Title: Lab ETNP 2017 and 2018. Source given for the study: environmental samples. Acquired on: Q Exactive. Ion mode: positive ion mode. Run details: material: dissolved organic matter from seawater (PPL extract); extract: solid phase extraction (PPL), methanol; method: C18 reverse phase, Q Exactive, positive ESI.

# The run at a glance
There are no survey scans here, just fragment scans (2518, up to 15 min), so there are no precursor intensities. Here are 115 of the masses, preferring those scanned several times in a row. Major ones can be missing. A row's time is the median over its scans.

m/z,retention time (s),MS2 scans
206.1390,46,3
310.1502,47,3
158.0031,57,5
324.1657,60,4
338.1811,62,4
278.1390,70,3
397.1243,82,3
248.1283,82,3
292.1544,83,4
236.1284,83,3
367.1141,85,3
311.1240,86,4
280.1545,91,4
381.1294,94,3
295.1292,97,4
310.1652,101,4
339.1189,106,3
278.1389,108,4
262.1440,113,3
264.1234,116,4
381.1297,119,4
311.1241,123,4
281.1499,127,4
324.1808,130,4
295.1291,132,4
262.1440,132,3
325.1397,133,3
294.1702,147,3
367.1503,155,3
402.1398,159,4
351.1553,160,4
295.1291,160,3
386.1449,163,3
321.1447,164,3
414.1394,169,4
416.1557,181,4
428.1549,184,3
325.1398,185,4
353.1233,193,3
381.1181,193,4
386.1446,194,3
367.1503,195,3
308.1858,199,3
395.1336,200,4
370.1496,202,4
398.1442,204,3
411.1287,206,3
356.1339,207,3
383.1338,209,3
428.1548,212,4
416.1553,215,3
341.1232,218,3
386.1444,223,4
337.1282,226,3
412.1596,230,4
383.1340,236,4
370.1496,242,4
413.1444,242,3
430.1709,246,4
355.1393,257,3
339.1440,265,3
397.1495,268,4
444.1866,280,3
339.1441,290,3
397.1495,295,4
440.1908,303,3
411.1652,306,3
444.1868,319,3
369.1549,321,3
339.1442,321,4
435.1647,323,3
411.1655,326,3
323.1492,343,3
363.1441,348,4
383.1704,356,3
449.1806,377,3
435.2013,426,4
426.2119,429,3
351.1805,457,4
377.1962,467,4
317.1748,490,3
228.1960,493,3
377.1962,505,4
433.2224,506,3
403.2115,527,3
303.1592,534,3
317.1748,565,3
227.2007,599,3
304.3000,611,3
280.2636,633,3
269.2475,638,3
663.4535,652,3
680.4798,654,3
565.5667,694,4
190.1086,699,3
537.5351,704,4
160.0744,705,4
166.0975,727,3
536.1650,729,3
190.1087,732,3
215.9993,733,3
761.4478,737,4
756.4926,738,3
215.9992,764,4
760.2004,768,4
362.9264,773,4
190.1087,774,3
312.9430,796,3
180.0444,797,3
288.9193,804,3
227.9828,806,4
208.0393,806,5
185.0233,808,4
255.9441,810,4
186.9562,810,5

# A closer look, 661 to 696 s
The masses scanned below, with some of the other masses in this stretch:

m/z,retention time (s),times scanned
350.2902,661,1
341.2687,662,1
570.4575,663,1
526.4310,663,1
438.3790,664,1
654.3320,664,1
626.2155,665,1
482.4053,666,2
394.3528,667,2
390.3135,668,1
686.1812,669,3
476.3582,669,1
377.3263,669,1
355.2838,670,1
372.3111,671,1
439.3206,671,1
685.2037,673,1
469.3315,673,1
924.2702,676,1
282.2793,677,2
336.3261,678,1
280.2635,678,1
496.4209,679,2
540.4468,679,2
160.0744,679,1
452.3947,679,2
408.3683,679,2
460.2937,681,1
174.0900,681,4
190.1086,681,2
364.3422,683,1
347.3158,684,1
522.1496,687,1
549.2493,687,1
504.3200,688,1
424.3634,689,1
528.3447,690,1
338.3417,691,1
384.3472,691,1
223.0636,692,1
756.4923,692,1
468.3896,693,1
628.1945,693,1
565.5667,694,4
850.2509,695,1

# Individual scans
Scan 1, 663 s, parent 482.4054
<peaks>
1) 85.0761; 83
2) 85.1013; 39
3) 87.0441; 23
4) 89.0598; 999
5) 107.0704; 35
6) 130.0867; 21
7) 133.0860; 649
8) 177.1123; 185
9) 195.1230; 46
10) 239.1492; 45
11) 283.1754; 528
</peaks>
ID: C25H56NO7+; most likely C25H52O7 as [M+NH4]+. No structure assigned.
Structure candidates for C25H52O7 [M+NH4]+, most likely first: CCCCCCCCCCCCCOCCOCCOCCOCCOCCOCCO, p=0.27 | CCCCCCCCCCCC(C)OCCOCCOCCOCCOCCOCCO (in silico), p=0.08 | other, p=0.65

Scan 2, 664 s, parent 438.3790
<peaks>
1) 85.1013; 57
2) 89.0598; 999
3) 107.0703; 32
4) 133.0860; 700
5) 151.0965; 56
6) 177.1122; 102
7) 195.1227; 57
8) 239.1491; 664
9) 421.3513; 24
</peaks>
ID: C23H52NO6+; most likely C23H48O6 as [M+NH4]+. No structure assigned. Class: Organooxygen compounds.
Structure candidates for C23H48O6 [M+NH4]+, most likely first: 2-[2-[2-[2-(2-tridecoxyethoxy)ethoxy]ethoxy]ethoxy]ethanol, CCCCCCCCCCCCCOCCOCCOCCOCCOCCO, p=0.20 | CCCCCCCCCCCC(C)OCCOCCOCCOCCOCCO (in silico), p=0.11 | other, p=0.69

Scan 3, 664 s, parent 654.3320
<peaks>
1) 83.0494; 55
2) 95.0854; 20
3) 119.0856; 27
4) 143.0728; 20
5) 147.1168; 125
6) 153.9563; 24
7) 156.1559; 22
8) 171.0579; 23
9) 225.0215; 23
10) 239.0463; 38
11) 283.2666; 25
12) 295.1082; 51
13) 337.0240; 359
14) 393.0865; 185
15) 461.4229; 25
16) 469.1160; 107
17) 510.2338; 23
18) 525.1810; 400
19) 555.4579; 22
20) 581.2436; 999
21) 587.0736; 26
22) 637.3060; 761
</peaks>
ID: Neutral losses: NH3 to 637.3060. [M+NH4]+ of C33H50O8P2; best candidate, uncertain: CC(C)(C)c1ccc(OP2(=O)OCC3(CO2)COP(=O)(Oc2ccc(C(C)(C)C)cc2C(C)(C)C)OC3)c(C(C)(C)C)c1.
Structure candidates for C33H50O8P2 [M+NH4]+, most likely first: CC(C)(C)c1ccc(OP2(=O)OCC3(CO2)COP(=O)(Oc2ccc(C(C)(C)C)cc2C(C)(C)C)OC3)c(C(C)(C)C)c1, p=0.66 | other, p=0.34

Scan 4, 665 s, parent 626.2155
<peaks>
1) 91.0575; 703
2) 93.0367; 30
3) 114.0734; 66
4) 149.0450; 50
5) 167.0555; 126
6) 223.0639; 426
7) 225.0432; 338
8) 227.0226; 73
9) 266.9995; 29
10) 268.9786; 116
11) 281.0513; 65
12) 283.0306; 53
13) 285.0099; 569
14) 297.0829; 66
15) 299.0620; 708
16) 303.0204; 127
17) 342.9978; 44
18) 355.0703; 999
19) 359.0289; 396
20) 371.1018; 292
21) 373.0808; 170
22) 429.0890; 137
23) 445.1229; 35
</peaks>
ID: Reads as siloxane background ion.

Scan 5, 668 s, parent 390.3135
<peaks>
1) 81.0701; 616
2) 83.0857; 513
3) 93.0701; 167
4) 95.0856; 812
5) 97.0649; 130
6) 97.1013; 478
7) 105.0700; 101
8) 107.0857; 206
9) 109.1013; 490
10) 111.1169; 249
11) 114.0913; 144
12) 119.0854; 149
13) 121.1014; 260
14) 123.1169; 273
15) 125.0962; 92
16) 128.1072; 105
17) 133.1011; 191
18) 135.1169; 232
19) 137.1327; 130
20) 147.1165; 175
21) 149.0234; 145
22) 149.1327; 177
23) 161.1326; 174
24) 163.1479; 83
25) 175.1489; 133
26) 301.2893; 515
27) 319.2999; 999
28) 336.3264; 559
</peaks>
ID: By mass alone: 109.1013 C8H13+, 97.1013 C7H13+, 95.0856 C7H11+, 83.0857 C6H11+, 81.0701 C6H9+. No formula scored well. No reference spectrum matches.

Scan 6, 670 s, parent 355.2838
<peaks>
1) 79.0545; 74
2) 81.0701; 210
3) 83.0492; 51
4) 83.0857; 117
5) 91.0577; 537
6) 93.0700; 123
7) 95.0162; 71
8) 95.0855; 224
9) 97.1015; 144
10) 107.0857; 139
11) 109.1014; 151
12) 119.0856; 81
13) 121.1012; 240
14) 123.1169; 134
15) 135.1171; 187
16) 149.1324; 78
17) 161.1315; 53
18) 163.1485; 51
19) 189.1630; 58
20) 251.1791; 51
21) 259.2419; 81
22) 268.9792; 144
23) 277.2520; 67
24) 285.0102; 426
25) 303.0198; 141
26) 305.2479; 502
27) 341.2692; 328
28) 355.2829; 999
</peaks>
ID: C21H39O4+; most likely C21H38O4 as [M+H]+. No structure assigned.

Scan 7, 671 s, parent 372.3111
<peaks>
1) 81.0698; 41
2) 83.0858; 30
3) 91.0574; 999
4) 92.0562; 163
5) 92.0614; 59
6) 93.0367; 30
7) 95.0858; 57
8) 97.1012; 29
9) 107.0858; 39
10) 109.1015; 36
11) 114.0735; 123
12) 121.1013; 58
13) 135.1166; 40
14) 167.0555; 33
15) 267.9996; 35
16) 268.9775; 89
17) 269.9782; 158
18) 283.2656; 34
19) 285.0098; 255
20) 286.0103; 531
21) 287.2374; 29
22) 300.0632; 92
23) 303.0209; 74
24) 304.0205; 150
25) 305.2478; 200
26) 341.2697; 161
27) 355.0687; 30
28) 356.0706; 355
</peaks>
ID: Appears at about the same time as scan 6, and together they fit one molecule, C21H38O4, as [M+H]+ there and [M+NH4]+ here. That would make the ion C21H42NO4+.

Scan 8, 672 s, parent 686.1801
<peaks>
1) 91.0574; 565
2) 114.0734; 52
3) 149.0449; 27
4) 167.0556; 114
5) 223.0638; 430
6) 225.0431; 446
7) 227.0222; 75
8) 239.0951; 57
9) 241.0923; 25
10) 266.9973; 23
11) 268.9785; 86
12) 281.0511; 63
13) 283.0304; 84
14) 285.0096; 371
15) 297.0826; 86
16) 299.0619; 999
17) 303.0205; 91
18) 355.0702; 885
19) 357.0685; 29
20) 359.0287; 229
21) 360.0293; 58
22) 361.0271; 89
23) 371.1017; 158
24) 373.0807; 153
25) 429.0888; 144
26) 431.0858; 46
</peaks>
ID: Reads as siloxane background ion.

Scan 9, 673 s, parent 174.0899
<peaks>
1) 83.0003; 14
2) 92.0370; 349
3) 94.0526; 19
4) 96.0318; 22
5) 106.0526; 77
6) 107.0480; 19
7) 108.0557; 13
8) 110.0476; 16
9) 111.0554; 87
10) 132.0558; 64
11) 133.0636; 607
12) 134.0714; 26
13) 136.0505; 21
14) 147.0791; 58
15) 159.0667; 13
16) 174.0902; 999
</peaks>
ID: By mass alone: 132.0558 C7H6N3+. No formula scored well. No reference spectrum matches.

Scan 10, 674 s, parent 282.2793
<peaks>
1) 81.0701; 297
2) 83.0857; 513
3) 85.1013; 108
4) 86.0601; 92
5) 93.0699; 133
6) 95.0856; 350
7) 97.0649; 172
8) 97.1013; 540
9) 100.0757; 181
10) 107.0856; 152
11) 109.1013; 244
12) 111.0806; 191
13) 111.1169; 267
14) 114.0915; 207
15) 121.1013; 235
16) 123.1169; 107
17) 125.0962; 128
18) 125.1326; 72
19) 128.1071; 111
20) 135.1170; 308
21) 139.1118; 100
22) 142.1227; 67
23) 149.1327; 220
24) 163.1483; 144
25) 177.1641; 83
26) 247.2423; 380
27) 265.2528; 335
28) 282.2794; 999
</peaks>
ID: Neutral losses: NH3 to 265.2528, H2O + NH3 to 247.2423. A weak lead: FA 18:1 amide, C18H35NO, [M+H]+.

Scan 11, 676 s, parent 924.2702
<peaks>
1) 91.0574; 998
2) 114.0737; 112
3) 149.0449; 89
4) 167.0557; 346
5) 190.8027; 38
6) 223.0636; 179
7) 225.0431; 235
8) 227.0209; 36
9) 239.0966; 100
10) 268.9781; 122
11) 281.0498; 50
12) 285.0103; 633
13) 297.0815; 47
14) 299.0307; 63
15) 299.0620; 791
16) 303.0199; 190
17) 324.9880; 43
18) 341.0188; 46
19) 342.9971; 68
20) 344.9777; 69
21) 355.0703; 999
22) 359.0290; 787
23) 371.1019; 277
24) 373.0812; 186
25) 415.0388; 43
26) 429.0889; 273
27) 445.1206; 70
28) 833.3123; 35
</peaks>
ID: Reads as siloxane background ion.

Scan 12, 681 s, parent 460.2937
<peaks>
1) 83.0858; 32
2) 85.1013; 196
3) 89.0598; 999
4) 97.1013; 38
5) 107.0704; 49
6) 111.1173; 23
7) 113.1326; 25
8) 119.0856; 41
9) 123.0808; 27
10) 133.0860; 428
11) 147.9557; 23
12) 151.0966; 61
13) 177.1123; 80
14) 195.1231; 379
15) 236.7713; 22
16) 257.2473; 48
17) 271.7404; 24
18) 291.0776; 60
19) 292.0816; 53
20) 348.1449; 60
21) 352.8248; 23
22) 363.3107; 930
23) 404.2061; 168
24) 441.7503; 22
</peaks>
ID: [M+NH4]+ of C20H42O8S; probably CCCCCCCCCCCCOCCOCCOCCOCCOS(=O)(=O)O or a near isomer.

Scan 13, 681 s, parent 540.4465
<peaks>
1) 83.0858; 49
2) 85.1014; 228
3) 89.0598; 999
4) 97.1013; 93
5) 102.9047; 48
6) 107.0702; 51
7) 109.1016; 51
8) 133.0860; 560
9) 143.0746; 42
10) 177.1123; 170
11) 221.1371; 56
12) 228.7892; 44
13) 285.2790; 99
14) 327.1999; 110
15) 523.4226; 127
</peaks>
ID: [M+NH4]+ of C28H58O8; a weak lead is CCCCCCCCCCCCCCOCCOCCOCCOCCOCCOCCOCCO or something close to it. Class: Organooxygen compounds.

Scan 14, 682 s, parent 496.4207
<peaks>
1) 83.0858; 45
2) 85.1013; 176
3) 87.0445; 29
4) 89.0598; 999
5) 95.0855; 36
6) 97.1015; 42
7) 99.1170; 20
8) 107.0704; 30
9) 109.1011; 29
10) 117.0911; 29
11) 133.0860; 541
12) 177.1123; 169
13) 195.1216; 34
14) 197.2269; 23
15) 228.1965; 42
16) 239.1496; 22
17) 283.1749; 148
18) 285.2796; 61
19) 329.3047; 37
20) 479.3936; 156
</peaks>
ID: Neutral losses: NH3 to 479.3936. [M+NH4]+ of C26H54O7; a weak lead is 3,6,9,12,15,18-Hexaoxadotriacontan-1-ol, CCCCCCCCCCCCCCOCCOCCOCCOCCOCCOCCO or something close to it.

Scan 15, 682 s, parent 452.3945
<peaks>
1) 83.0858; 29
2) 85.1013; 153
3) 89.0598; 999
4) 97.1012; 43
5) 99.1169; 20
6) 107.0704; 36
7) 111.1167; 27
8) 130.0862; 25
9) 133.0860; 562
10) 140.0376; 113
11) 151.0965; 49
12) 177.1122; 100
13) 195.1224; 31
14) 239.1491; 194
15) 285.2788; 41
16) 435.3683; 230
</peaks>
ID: Neutral losses: NH3 to 435.3683. [M+NH4]+ of C24H50O6; a weak lead is CCCCCCCCCCCCCCOCCOCCOCCOCCOCCO or something close to it.

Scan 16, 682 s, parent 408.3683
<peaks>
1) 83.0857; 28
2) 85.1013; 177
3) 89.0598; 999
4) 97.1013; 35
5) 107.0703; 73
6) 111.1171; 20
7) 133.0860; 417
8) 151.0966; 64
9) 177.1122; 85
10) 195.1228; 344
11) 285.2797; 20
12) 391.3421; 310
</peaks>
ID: Neutral losses: NH3 to 391.3421. [M+NH4]+ of C22H46O5; a weak lead is 2-[2-[2-(2-tetradecoxyethoxy)ethoxy]ethoxy]ethanol, CCCCCCCCCCCCCCOCCOCCOCCOCCO or something close to it. Class: Organooxygen compounds.

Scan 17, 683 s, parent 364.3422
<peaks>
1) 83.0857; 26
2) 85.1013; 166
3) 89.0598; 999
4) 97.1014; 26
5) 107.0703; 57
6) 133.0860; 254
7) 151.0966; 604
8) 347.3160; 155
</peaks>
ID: Neutral losses: NH3 to 347.3160. [M+NH4]+ of C20H42O4; a weak lead is 2-[2-(2-tetradecoxyethoxy)ethoxy]ethanol, CCCCCCCCCCCCCCOCCOCCOCCO or something close to it.

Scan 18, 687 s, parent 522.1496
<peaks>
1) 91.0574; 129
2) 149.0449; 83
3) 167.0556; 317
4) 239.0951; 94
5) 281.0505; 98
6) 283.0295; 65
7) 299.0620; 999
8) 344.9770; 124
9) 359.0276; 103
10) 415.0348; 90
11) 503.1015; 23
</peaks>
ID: Reads as siloxane background ion.

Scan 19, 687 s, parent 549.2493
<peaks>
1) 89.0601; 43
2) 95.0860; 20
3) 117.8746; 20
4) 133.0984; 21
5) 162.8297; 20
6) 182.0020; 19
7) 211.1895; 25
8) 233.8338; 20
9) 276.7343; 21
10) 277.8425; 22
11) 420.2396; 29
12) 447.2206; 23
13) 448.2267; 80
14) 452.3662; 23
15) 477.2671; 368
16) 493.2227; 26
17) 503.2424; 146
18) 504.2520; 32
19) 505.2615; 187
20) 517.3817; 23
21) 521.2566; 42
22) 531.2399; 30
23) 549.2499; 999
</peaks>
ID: Ion formula C33H33N4O4+; adduct and structure open.

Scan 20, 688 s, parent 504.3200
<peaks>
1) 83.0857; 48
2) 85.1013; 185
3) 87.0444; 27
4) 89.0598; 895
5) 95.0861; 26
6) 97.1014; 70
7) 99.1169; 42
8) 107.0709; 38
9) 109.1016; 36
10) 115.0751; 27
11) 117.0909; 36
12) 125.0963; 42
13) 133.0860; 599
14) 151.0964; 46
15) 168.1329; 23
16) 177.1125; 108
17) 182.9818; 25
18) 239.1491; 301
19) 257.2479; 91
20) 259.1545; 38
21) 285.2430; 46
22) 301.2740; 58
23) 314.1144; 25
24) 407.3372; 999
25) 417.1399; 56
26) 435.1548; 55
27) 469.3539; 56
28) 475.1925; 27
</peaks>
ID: [M+NH4]+ of C22H46O9S; probably C12-alkyl-5-ethoxy-sulfate, CCCCCCCCCCCCOCCOCCOCCOCCOCCOS(=O)(=O)O or a near isomer.

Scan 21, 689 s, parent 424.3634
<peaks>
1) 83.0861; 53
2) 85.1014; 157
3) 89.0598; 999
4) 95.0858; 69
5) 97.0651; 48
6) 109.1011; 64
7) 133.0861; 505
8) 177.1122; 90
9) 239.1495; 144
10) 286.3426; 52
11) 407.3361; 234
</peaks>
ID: Neutral losses: NH3 to 407.3361. [M+NH4]+ of C22H46O6; probably Laureth-5, CCCCCCCCCCCCOCCOCCOCCOCCOCCO or a near isomer.

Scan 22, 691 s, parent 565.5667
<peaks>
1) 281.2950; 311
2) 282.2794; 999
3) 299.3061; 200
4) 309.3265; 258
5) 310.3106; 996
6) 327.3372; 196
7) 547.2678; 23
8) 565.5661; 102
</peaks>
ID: [M+H]+ of C36H72N2O2; probably N-[2-(hexadecanoylamino)ethyl]octadecanamide, CCCCCCCCCCCCCCCCCC(=O)NCCNC(=O)CCCCCCCCCCCCCCC or a near isomer. Class: Fatty Acyls.

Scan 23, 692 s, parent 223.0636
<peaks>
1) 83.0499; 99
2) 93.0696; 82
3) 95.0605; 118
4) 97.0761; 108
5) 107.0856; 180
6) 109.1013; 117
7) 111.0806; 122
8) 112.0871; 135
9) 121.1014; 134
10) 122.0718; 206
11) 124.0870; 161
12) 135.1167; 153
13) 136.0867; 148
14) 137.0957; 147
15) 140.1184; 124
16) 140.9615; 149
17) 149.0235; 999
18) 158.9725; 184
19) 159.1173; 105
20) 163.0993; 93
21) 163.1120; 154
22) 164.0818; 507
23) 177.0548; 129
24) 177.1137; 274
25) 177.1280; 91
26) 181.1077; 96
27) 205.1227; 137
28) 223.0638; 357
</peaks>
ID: By mass alone: 136.0867 C7H10N3+, 124.0870 C6H10N3+, 122.0718 C6H8N3+, 111.0806 C7H11O+, 107.0856 C8H11+. No formula scored well. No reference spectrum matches.

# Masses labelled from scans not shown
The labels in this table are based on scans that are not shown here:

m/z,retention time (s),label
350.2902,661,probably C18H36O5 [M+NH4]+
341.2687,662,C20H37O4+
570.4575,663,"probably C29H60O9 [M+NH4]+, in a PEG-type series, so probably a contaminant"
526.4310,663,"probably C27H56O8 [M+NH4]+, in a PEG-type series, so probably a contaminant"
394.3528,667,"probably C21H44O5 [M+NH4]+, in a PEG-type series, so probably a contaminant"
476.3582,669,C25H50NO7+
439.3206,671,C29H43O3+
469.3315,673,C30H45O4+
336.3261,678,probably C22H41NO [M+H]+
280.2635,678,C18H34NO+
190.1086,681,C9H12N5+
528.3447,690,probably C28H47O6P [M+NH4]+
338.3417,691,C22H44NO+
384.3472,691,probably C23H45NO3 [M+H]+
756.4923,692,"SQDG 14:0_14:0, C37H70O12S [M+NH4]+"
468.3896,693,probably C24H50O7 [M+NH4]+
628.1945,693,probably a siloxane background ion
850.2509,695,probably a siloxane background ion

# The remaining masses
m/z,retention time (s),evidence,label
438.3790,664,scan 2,"probably C23H48O6 [M+NH4]+, in a PEG-type series, so probably a contaminant"
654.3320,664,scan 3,"tentatively CC(C)(C)c1ccc(OP2(=O)OCC3(CO2)COP(=O)(Oc2ccc(C(C)(C)C)cc2C(C)(C)C)OC3)c(C(C)(C)C)c1, C33H50O8P2 [M+NH4]+, usually a lab contaminant"
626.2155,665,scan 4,probably a siloxane background ion
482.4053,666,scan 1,"probably C25H52O7 [M+NH4]+, in a PEG-type series, so probably a contaminant"
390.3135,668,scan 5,unknown
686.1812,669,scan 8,probably a siloxane background ion
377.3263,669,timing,"probably [M+H]+ of the molecule that gives 394.3528 (C21H44O5), in a PEG-type series, so probably a contaminant"
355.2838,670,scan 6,probably C21H38O4 [M+H]+
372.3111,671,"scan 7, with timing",probably [M+NH4]+ of the molecule that gives 355.2838 (C21H38O4)
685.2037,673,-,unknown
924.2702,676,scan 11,probably a siloxane background ion
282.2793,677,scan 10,"tentatively FA 18:1 amide, C18H35NO [M+H]+, usually a lab contaminant"
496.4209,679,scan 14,"tentatively 3,6,9,12,15,18-Hexaoxadotriacontan-1-ol or an isomer, C26H54O7 [M+NH4]+, usually a lab contaminant"
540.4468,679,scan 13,"tentatively CCCCCCCCCCCCCCOCCOCCOCCOCCOCCOCCOCCO or an isomer, C28H58O8 [M+NH4]+, usually a lab contaminant"
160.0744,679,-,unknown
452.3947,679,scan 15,"tentatively CCCCCCCCCCCCCCOCCOCCOCCOCCOCCO or an isomer, C24H50O6 [M+NH4]+, usually a lab contaminant"
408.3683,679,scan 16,"tentatively 2-[2-[2-(2-tetradecoxyethoxy)ethoxy]ethoxy]ethanol or an isomer, C22H46O5 [M+NH4]+, usually a lab contaminant"
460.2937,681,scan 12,"likely CCCCCCCCCCCCOCCOCCOCCOCCOS(=O)(=O)O or an isomer, C20H42O8S [M+NH4]+, usually a lab contaminant"
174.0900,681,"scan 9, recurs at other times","unknown (perhaps background, or a peak's tail)"
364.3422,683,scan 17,"tentatively 2-[2-(2-tetradecoxyethoxy)ethoxy]ethanol or an isomer, C20H42O4 [M+NH4]+, usually a lab contaminant"
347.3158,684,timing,"probably [M+H]+ of the molecule that gives 364.3422 (tentatively 2-[2-(2-tetradecoxyethoxy)ethoxy]ethanol or an isomer), usually a lab contaminant"
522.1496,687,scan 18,probably a siloxane background ion
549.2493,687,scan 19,probably C33H33N4O4+
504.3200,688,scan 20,"likely C12-alkyl-5-ethoxy-sulfate or an isomer, C22H46O9S [M+NH4]+, usually a lab contaminant"
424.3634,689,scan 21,"likely Laureth-5 or an isomer, C22H46O6 [M+NH4]+, usually a lab contaminant"
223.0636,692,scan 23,unknown
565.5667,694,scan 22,"likely N-[2-(hexadecanoylamino)ethyl]octadecanamide or an isomer, C36H72N2O2 [M+H]+, usually a lab contaminant"

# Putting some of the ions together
- At 667 s, 2 masses probably come from one molecule, C21H44O5, in a PEG-type series, so probably a contaminant: 394.3528 [M+NH4]+ and 377.3263 [M+H]+.
- At 670 s, 2 masses probably come from one molecule, C21H38O4: 355.2838 [M+H]+ and 372.3111 [M+NH4]+.
- At 683 s, 2 masses probably come from one molecule, tentatively 2-[2-(2-tetradecoxyethoxy)ethoxy]ethanol or an isomer (C20H42O4), usually a lab contaminant: 364.3422 [M+NH4]+ and 347.3158 [M+H]+.